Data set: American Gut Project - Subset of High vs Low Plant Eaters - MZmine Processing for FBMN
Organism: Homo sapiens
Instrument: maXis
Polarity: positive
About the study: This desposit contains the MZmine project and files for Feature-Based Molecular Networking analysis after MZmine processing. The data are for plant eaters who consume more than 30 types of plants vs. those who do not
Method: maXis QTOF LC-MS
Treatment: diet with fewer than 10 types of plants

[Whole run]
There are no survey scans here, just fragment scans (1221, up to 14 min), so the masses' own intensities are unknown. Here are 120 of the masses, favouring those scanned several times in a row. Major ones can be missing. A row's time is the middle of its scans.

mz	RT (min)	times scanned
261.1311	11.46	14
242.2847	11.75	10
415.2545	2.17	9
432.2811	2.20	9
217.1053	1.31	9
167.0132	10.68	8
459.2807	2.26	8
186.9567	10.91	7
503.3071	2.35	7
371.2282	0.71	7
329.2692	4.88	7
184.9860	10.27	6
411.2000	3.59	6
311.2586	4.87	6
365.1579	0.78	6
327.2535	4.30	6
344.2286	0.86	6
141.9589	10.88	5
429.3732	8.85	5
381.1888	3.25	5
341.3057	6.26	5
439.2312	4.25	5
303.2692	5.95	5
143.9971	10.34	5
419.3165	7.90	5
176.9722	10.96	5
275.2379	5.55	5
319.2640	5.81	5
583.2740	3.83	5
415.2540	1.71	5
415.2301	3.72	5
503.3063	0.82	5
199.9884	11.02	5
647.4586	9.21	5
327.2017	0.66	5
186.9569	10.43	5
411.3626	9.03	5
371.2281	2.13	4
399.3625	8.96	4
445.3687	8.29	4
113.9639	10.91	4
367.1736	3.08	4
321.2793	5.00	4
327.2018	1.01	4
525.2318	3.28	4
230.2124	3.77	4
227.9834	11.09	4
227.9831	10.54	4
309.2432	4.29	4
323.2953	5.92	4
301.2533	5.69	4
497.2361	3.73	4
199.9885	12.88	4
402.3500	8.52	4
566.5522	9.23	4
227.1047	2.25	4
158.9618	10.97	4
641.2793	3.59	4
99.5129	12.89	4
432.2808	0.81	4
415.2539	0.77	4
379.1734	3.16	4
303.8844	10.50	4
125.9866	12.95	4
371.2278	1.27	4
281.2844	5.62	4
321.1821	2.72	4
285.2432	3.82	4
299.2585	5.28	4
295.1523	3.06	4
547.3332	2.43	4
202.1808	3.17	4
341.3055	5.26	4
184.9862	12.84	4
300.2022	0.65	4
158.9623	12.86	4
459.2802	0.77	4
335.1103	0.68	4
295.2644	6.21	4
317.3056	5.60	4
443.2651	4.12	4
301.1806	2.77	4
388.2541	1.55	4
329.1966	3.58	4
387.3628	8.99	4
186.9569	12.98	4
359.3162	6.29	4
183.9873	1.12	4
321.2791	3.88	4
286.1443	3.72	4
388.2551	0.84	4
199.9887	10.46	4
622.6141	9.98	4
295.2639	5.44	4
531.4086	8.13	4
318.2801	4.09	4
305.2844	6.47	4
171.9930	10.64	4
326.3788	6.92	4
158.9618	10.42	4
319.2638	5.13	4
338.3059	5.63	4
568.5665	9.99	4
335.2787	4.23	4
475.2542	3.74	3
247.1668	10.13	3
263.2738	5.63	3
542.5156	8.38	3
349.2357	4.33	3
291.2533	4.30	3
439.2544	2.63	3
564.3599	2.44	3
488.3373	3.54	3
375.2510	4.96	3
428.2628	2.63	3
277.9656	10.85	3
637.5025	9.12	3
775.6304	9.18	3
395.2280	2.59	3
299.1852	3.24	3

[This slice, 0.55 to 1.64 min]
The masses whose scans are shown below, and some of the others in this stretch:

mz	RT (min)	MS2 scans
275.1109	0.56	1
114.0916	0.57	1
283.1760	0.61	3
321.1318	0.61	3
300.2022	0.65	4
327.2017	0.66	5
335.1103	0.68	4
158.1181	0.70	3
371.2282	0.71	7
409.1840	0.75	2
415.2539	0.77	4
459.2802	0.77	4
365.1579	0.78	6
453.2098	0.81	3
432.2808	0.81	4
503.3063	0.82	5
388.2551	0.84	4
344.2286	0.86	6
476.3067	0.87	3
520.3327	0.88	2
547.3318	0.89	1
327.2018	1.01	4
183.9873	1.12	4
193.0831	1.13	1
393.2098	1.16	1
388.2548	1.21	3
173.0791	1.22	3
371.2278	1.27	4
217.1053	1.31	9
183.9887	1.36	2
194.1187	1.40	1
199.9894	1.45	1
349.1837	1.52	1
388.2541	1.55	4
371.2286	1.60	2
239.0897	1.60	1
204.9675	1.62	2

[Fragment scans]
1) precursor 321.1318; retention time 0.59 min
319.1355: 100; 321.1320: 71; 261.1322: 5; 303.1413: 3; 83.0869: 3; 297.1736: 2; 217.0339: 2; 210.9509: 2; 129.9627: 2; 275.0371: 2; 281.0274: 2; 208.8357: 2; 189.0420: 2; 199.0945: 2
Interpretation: Tentative composition C12H26KO7+. This ion alone may not settle the call. Some main peaks are unassigned, so the spectrum may be mixed.

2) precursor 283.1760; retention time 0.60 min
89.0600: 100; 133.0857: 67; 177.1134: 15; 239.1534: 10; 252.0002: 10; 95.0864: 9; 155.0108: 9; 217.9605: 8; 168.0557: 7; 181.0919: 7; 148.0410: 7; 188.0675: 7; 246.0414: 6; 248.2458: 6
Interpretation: Fragments: 177.1134 C8H17O4+, 133.0857 C6H13O3+, 95.0864 C7H11+, 89.0600 C4H9O2+. [M+H]+ of C12H26O7; best candidate, uncertain: Hexaethylene glycol, OCCOCCOCCOCCOCCOCCO. Confidence 0.58.
Chance of each structure for C12H26O7 [M+H]+: Hexaethylene glycol, OCCOCCOCCOCCOCCOCCO (0.58); something else (0.42)

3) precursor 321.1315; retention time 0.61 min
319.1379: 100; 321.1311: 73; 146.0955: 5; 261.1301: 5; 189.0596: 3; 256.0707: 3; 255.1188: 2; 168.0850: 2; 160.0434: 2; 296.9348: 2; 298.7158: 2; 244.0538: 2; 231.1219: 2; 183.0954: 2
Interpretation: Appears at about the same time as scan 2, and the two masses fit one molecule, C12H26O7, as [M+H]+ there and [M+K]+ here. So this ion is probably C12H26KO7+.

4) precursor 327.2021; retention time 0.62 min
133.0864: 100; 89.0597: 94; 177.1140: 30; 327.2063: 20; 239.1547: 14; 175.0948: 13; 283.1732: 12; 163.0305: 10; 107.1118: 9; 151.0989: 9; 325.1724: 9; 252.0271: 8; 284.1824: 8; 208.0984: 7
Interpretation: [M+H]+ of C14H30O8; best candidate, uncertain: heptaethylene glycol, OCCOCCOCCOCCOCCOCCOCCO. Confidence 0.58.
Chance of each structure for C14H30O8 [M+H]+: heptaethylene glycol, OCCOCCOCCOCCOCCOCCOCCO (0.58); something else (0.42)

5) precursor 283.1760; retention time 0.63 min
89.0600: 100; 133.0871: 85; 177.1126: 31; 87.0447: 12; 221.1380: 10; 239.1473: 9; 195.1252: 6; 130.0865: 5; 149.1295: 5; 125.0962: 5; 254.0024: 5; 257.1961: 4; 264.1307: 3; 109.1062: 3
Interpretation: [M+H]+ of C12H26O7; best candidate, uncertain: Hexaethylene glycol, OCCOCCOCCOCCOCCOCCO. This scan alone may not settle the call. Confidence 0.53.
Chance of each structure for C12H26O7 [M+H]+: Hexaethylene glycol, OCCOCCOCCOCCOCCOCCO (0.53); something else (0.47)

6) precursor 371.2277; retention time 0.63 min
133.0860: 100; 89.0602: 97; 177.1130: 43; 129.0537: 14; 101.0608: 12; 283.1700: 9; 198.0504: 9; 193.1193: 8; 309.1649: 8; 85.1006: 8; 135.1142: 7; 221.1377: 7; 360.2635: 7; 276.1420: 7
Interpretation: Assigned product ions: 177.1130 C8H17O4+, 133.0860 C6H13O3+, 101.0608 C5H9O2+, 89.0602 C4H9O2+, 85.1006 C6H13+. Tentative composition C16H35O9+. Confidence 0.89.

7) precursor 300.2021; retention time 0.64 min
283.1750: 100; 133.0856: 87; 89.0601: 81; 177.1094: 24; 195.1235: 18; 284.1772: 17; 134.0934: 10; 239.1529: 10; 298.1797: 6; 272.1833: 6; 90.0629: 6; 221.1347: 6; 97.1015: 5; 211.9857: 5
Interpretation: Elutes with scan 2, and the two masses fit one molecule, C12H26O7, as [M+H]+ there and [M+NH4]+ here. Losses from the precursor: NH3 to 283.1750. Assigned product ions: 283.1750 C12H27O7+, 133.0856 C6H13O3+. Likely Hexaethylene glycol, OCCOCCOCCOCCOCCOCCO or a close isomer (C12H26O7, [M+NH4]+). Confidence 0.75.
Chance of each structure for C12H26O7 [M+NH4]+: Hexaethylene glycol, OCCOCCOCCOCCOCCOCCO (0.44); something else (0.56)

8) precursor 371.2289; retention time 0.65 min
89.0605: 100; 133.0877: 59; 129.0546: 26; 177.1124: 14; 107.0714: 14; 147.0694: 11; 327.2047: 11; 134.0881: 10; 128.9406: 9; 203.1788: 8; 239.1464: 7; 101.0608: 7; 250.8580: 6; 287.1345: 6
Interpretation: The ion is C16H35O9+. This scan alone may not settle the call. Confidence 0.95.

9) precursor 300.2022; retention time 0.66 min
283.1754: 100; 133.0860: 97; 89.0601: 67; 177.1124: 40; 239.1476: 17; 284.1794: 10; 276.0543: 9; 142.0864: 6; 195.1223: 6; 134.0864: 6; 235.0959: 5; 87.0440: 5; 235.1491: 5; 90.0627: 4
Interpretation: Elutes with scan 2, and the two masses fit one molecule, C12H26O7, as [M+H]+ there and [M+NH4]+ here. Losses from the precursor: NH3 to 283.1754. Fragment formulas: 283.1754 C12H27O7+, 133.0860 C6H13O3+. Likely Hexaethylene glycol, OCCOCCOCCOCCOCCOCCO or a close isomer (C12H26O7, [M+NH4]+). Confidence 0.77.
Chance of each structure for C12H26O7 [M+NH4]+: Hexaethylene glycol, OCCOCCOCCOCCOCCOCCO (0.44); something else (0.56)

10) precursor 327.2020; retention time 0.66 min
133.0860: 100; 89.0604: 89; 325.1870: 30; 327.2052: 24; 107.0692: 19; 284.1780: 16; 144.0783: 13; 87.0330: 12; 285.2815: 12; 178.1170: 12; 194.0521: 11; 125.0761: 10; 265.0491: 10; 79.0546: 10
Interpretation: Assigned product ions: 133.0860 C6H13O3+, 89.0604 C4H9O2+, 79.0546 C6H7+. [M+H]+ of C14H30O8; best candidate, uncertain: heptaethylene glycol, OCCOCCOCCOCCOCCOCCOCCO. Confidence 0.58.
Chance of each structure for C14H30O8 [M+H]+: heptaethylene glycol, OCCOCCOCCOCCOCCOCCOCCO (0.58); something else (0.42)

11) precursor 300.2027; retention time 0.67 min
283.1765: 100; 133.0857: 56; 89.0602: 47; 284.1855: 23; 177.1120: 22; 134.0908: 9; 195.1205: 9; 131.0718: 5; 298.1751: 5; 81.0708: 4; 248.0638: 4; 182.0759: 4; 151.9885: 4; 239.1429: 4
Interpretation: Elutes with scan 2, and the two masses fit one molecule, C12H26O7, as [M+H]+ there and [M+NH4]+ here. That would make the ion C12H30NO7+.

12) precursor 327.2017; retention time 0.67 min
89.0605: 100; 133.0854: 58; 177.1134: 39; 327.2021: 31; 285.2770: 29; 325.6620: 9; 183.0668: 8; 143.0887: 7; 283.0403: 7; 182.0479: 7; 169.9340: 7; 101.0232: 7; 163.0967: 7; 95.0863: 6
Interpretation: Fragments: 177.1134 C8H17O4+, 163.0967 C7H15O4+, 133.0854 C6H13O3+, 101.0232 C4H5O3+, 95.0863 C7H11+, 89.0605 C4H9O2+. [M+H]+ of C14H30O8; best candidate, uncertain: heptaethylene glycol, OCCOCCOCCOCCOCCOCCOCCO. Confidence 0.58. Likely class: Organooxygen compounds.
Chance of each structure for C14H30O8 [M+H]+: heptaethylene glycol, OCCOCCOCCOCCOCCOCCOCCO (0.58); something else (0.42)

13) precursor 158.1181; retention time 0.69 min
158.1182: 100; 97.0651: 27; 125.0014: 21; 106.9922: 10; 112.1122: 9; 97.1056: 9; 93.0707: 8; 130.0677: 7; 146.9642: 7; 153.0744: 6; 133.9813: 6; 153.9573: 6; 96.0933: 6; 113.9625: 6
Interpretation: Losses from the precursor: CH2O2 to 112.1122. Assigned ions: 112.1122 C7H14N+, 97.0651 C6H9O+, 93.0707 C7H9+. Tentative composition C8H16NO2+.

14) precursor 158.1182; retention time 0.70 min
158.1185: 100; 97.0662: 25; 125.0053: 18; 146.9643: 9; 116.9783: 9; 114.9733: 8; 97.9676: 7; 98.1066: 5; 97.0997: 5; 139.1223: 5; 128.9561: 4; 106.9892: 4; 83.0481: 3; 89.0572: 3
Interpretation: Tentative composition C8H16NO2+. This scan alone may not settle the call.

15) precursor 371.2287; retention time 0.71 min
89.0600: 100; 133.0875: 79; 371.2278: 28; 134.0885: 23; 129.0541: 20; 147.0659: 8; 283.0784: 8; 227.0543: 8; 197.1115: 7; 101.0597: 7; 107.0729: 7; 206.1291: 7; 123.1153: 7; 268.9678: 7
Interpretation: The ion is C16H35O9+. This scan alone may not settle the call. Confidence 0.93.

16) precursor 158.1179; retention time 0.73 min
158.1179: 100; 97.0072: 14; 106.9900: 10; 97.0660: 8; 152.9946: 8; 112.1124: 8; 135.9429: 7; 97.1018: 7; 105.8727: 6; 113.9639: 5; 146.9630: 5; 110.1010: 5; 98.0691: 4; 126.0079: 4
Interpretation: Losses from the precursor: CH2O2 to 112.1124. Fragments: 112.1124 C7H14N+, 97.1018 C7H13+, 97.0660 C6H9O+. Tentative composition C8H16NO2+.

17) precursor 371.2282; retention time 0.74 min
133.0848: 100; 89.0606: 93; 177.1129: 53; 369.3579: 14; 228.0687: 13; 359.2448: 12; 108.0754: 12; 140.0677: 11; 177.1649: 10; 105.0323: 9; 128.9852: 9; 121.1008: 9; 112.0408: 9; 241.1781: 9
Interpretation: Peaks explained: 177.1129 C8H17O4+, 89.0606 C4H9O2+. Tentative composition C16H35O9+.

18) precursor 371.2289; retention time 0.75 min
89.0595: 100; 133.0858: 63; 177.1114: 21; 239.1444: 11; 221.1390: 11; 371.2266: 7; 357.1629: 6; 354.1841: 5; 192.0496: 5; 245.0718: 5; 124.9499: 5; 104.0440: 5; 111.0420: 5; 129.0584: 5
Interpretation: Tentative composition C16H35O9+. This scan alone may not settle the call. Confidence 0.90.

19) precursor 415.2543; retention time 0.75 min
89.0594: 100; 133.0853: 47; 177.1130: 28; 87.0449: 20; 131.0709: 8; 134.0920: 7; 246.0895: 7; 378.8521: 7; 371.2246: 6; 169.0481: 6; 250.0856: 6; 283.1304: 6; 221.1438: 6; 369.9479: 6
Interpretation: [M+H]+ of C18H38O10, probably Nonaethylene glycol, OCCOCCOCCOCCOCCOCCOCCOCCOCCO. This scan alone may not settle the call. Confidence 0.77.
Chance of each structure for C18H38O10 [M+H]+: Nonaethylene glycol, OCCOCCOCCOCCOCCOCCOCCOCCOCCO (0.77); COCOCOCCCOCOCCCOCOCCCOCCOCCO (0.05); something else (0.18)

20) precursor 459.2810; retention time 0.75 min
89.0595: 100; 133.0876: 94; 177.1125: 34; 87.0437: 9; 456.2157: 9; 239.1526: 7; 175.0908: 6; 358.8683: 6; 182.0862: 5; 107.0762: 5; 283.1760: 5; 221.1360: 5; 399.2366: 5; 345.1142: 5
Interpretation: [M+H]+ of C20H42O11, probably decaethylene glycol, OCCOCCOCCOCCOCCOCCOCCOCCOCCOCCO. This scan alone may not settle the call. Confidence 0.75.
Chance of each structure for C20H42O11 [M+H]+: decaethylene glycol, OCCOCCOCCOCCOCCOCCOCCOCCOCCOCCO (0.75); something else (0.25)

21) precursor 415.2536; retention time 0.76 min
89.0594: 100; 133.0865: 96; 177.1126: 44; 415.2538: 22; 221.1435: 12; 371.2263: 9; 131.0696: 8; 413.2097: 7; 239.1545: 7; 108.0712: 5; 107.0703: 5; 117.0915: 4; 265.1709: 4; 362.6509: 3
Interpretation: [M+H]+ of C18H38O10, probably Nonaethylene glycol, OCCOCCOCCOCCOCCOCCOCCOCCOCCO. Confidence 0.89. Likely class: Organooxygen compounds. This scan alone may not settle the call.
Chance of each structure for C18H38O10 [M+H]+: Nonaethylene glycol, OCCOCCOCCOCCOCCOCCOCCOCCOCCO (0.89); something else (0.11)

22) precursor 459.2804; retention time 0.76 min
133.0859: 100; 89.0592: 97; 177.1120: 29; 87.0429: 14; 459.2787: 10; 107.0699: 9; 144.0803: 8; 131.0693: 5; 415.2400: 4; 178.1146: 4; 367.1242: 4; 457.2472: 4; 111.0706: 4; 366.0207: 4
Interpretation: [M+H]+ of C20H42O11, probably decaethylene glycol, OCCOCCOCCOCCOCCOCCOCCOCCOCCOCCO. This scan alone may not settle the call. Confidence 0.75.
Chance of each structure for C20H42O11 [M+H]+: decaethylene glycol, OCCOCCOCCOCCOCCOCCOCCOCCOCCOCCO (0.75); something else (0.25)

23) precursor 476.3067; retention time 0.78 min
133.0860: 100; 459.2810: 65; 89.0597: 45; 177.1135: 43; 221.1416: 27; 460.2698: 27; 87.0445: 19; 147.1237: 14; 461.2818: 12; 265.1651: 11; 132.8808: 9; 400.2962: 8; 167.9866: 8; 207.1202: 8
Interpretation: Losses from the precursor: NH3 to 459.2810. Tentative composition C20H46NO11+. Confidence 0.75. Likely class: Organooxygen compounds.

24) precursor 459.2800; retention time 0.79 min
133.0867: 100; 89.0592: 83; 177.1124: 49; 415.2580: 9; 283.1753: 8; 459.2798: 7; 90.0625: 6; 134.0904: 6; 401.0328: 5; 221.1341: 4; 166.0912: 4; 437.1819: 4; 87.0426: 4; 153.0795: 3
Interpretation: Peaks explained: 133.0867 C6H13O3+, 89.0592 C4H9O2+. [M+H]+ of C20H42O11, probably decaethylene glycol, OCCOCCOCCOCCOCCOCCOCCOCCOCCOCCO. Confidence 0.85. Likely class: Organooxygen compounds.
Chance of each structure for C20H42O11 [M+H]+: decaethylene glycol, OCCOCCOCCOCCOCCOCCOCCOCCOCCOCCO (0.85); something else (0.15)

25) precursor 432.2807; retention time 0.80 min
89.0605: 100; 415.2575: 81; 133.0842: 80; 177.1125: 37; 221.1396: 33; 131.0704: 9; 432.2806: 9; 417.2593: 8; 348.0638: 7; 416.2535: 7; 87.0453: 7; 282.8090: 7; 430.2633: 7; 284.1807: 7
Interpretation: Comes out with scan 19, and the two masses fit one molecule, C18H38O10, as [M+H]+ there and [M+NH4]+ here. The ion is then C18H42NO10+.

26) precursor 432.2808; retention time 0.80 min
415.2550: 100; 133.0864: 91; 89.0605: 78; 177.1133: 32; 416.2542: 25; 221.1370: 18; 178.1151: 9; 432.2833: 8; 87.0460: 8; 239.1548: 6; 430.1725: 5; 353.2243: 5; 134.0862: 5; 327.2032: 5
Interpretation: Elutes with scan 19, and the two masses fit one molecule, C18H38O10, as [M+H]+ there and [M+NH4]+ here. Losses from the precursor: NH3 to 415.2550. Peaks explained: 415.2550 C18H39O10+, 177.1133 C8H17O4+, 133.0864 C6H13O3+, 89.0605 C4H9O2+. [M+NH4]+ of C18H38O10, probably Nonaethylene glycol, OCCOCCOCCOCCOCCOCCOCCOCCOCCO. Confidence 0.84.
Chance of each structure for C18H38O10 [M+NH4]+: Nonaethylene glycol, OCCOCCOCCOCCOCCOCCOCCOCCOCCO (0.84); something else (0.16)

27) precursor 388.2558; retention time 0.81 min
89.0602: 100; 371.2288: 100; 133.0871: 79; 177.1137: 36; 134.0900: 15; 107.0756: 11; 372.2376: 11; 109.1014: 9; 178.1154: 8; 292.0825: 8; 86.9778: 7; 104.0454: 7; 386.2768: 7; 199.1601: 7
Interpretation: Losses from the precursor: NH3 to 371.2288. [M+NH4]+ of C16H34O9, probably Octaethylene glycol, OCCOCCOCCOCCOCCOCCOCCOCCO. This scan alone may not settle the call. Confidence 0.78.
Chance of each structure for C16H34O9 [M+NH4]+: Octaethylene glycol, OCCOCCOCCOCCOCCOCCOCCOCCO (0.78); something else (0.22)

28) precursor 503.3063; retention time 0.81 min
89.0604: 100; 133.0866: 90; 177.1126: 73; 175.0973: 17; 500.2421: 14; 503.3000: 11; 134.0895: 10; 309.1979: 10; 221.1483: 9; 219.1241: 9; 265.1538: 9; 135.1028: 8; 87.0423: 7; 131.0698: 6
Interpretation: [M+H]+ of C22H46O12, probably undecaethylene glycol, OCCOCCOCCOCCOCCOCCOCCOCCOCCOCCOCCO. Confidence 0.77. Likely class: Organooxygen compounds. This scan alone may not settle the call.
Chance of each structure for C22H46O12 [M+H]+: undecaethylene glycol, OCCOCCOCCOCCOCCOCCOCCOCCOCCOCCOCCO (0.77); something else (0.23)

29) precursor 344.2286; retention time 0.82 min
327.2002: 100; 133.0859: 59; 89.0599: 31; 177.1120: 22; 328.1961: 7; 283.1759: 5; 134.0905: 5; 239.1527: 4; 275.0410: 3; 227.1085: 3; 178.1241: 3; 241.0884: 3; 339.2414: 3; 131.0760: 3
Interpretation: The ion is C14H34NO8+. Confidence 0.98. Likely class: Organooxygen compounds. This scan alone may not settle the call.

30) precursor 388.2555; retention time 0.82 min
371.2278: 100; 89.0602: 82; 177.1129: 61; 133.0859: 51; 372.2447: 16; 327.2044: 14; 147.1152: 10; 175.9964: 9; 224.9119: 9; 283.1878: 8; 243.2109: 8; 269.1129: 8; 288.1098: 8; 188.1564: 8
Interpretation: [M+NH4]+ of C16H34O9, probably Octaethylene glycol, OCCOCCOCCOCCOCCOCCOCCOCCO. This scan alone may not settle the call. Confidence 0.77.
Chance of each structure for C16H34O9 [M+NH4]+: Octaethylene glycol, OCCOCCOCCOCCOCCOCCOCCOCCO (0.77); something else (0.23)

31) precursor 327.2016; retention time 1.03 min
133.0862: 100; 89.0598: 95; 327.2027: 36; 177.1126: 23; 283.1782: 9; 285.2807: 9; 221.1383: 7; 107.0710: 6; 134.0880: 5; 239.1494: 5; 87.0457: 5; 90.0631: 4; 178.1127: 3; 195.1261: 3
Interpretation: Assigned product ions: 239.1494 C10H23O6+, 221.1383 C10H21O5+, 177.1126 C8H17O4+, 133.0862 C6H13O3+, 107.0710 C4H11O3+, 89.0598 C4H9O2+. heptaethylene glycol, OCCOCCOCCOCCOCCOCCOCCO or a close isomer (C14H30O8, [M+H]+). Confidence 0.97.
Chance of each structure for C14H30O8 [M+H]+: heptaethylene glycol, OCCOCCOCCOCCOCCOCCOCCO (0.49); something else (0.51)

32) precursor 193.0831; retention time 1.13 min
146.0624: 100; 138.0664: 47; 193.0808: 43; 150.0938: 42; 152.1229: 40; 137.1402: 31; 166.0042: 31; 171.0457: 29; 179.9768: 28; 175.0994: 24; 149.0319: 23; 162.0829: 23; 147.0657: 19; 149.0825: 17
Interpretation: By mass alone: 149.0825 C7H9N4+, 138.0664 C6H8N3O+.

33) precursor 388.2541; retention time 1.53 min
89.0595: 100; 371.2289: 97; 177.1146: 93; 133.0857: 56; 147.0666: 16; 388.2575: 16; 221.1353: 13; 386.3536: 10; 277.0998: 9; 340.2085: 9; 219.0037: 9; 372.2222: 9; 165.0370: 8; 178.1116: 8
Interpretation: Assigned ions: 371.2289 C16H35O9+, 133.0857 C6H13O3+, 89.0595 C4H9O2+. The ion is C16H38NO9+. Confidence 0.99. Likely class: Organooxygen compounds.

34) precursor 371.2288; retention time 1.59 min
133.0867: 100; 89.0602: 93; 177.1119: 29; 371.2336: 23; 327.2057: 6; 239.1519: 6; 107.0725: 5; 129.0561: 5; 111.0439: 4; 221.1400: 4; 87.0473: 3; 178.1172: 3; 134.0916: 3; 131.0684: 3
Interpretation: Peaks explained: 177.1119 C8H17O4+, 133.0867 C6H13O3+, 111.0439 C6H7O2+, 89.0602 C4H9O2+. [M+H]+ of C16H34O9, probably Octaethylene glycol, OCCOCCOCCOCCOCCOCCOCCOCCO. Confidence 0.90. Likely class: Organooxygen compounds.
Chance of each structure for C16H34O9 [M+H]+: Octaethylene glycol, OCCOCCOCCOCCOCCOCCOCCOCCO (0.90); something else (0.10)

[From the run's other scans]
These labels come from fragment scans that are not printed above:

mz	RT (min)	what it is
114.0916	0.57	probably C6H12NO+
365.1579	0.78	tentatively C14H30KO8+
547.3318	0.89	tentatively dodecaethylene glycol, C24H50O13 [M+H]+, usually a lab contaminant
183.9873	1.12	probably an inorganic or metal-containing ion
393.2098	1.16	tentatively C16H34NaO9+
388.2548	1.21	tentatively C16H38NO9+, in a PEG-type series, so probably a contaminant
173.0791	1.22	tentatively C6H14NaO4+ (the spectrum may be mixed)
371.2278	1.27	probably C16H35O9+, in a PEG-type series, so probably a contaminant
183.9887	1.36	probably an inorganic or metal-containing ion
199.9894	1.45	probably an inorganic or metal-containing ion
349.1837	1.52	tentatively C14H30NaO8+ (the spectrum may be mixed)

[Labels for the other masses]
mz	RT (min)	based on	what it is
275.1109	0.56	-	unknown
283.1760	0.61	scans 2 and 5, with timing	probably [M+H]+ of the molecule that gives 300.2022 (likely Hexaethylene glycol or an isomer), usually a lab contaminant
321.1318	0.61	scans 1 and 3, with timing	probably [M+K]+ of the molecule that gives 300.2022 (likely Hexaethylene glycol or an isomer), usually a lab contaminant
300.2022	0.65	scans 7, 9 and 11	likely Hexaethylene glycol or an isomer, C12H26O7 [M+NH4]+, usually a lab contaminant
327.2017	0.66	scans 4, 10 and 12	tentatively heptaethylene glycol, C14H30O8 [M+H]+, usually a lab contaminant
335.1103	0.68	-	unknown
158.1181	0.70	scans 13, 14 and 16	tentatively C8H16NO2+
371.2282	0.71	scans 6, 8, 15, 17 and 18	tentatively C16H35O9+, in a PEG-type series, so probably a contaminant
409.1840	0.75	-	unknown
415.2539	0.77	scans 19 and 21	likely Nonaethylene glycol, C18H38O10 [M+H]+, usually a lab contaminant
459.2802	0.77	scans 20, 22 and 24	likely decaethylene glycol, C20H42O11 [M+H]+, usually a lab contaminant
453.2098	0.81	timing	probably [M+K]+ of the molecule that gives 415.2539 (likely Nonaethylene glycol), usually a lab contaminant
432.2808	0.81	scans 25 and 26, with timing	probably [M+NH4]+ of the molecule that gives 415.2539 (likely Nonaethylene glycol), usually a lab contaminant
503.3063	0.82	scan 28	likely undecaethylene glycol, C22H46O12 [M+H]+, usually a lab contaminant
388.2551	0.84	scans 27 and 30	likely Octaethylene glycol, C16H34O9 [M+NH4]+, usually a lab contaminant
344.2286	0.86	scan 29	probably C14H34NO8+, in a PEG-type series, so probably a contaminant
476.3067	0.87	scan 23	tentatively C20H46NO11+, in a PEG-type series, so probably a contaminant
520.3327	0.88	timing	probably [M+NH4]+ of the molecule that gives 503.3063 (likely undecaethylene glycol), usually a lab contaminant
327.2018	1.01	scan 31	heptaethylene glycol or an isomer, C14H30O8 [M+H]+, usually a lab contaminant
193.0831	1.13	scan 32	unknown
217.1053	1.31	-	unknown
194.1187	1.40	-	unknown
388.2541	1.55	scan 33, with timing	probably [M+NH4]+ of the molecule that gives 371.2286 (likely Octaethylene glycol), usually a lab contaminant
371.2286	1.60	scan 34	likely Octaethylene glycol, C16H34O9 [M+H]+, usually a lab contaminant
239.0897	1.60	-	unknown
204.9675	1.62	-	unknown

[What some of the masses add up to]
- At 0.65 min, 3 masses probably come from one molecule, likely Hexaethylene glycol or an isomer (C12H26O7), usually a lab contaminant: 300.2022 [M+NH4]+, 283.1760 [M+H]+ and 321.1318 [M+K]+.
- At 0.77 min, 3 masses probably come from one molecule, likely Nonaethylene glycol (C18H38O10), usually a lab contaminant: 415.2539 [M+H]+, 432.2808 [M+NH4]+ and 453.2098 [M+K]+.
- At 0.82 min, 2 masses probably come from one molecule, likely undecaethylene glycol (C22H46O12), usually a lab contaminant: 503.3063 [M+H]+ and 520.3327 [M+NH4]+.
- At 1.60 min, 2 masses probably come from one molecule, likely Octaethylene glycol (C16H34O9), usually a lab contaminant: 371.2286 [M+H]+ and 388.2541 [M+NH4]+.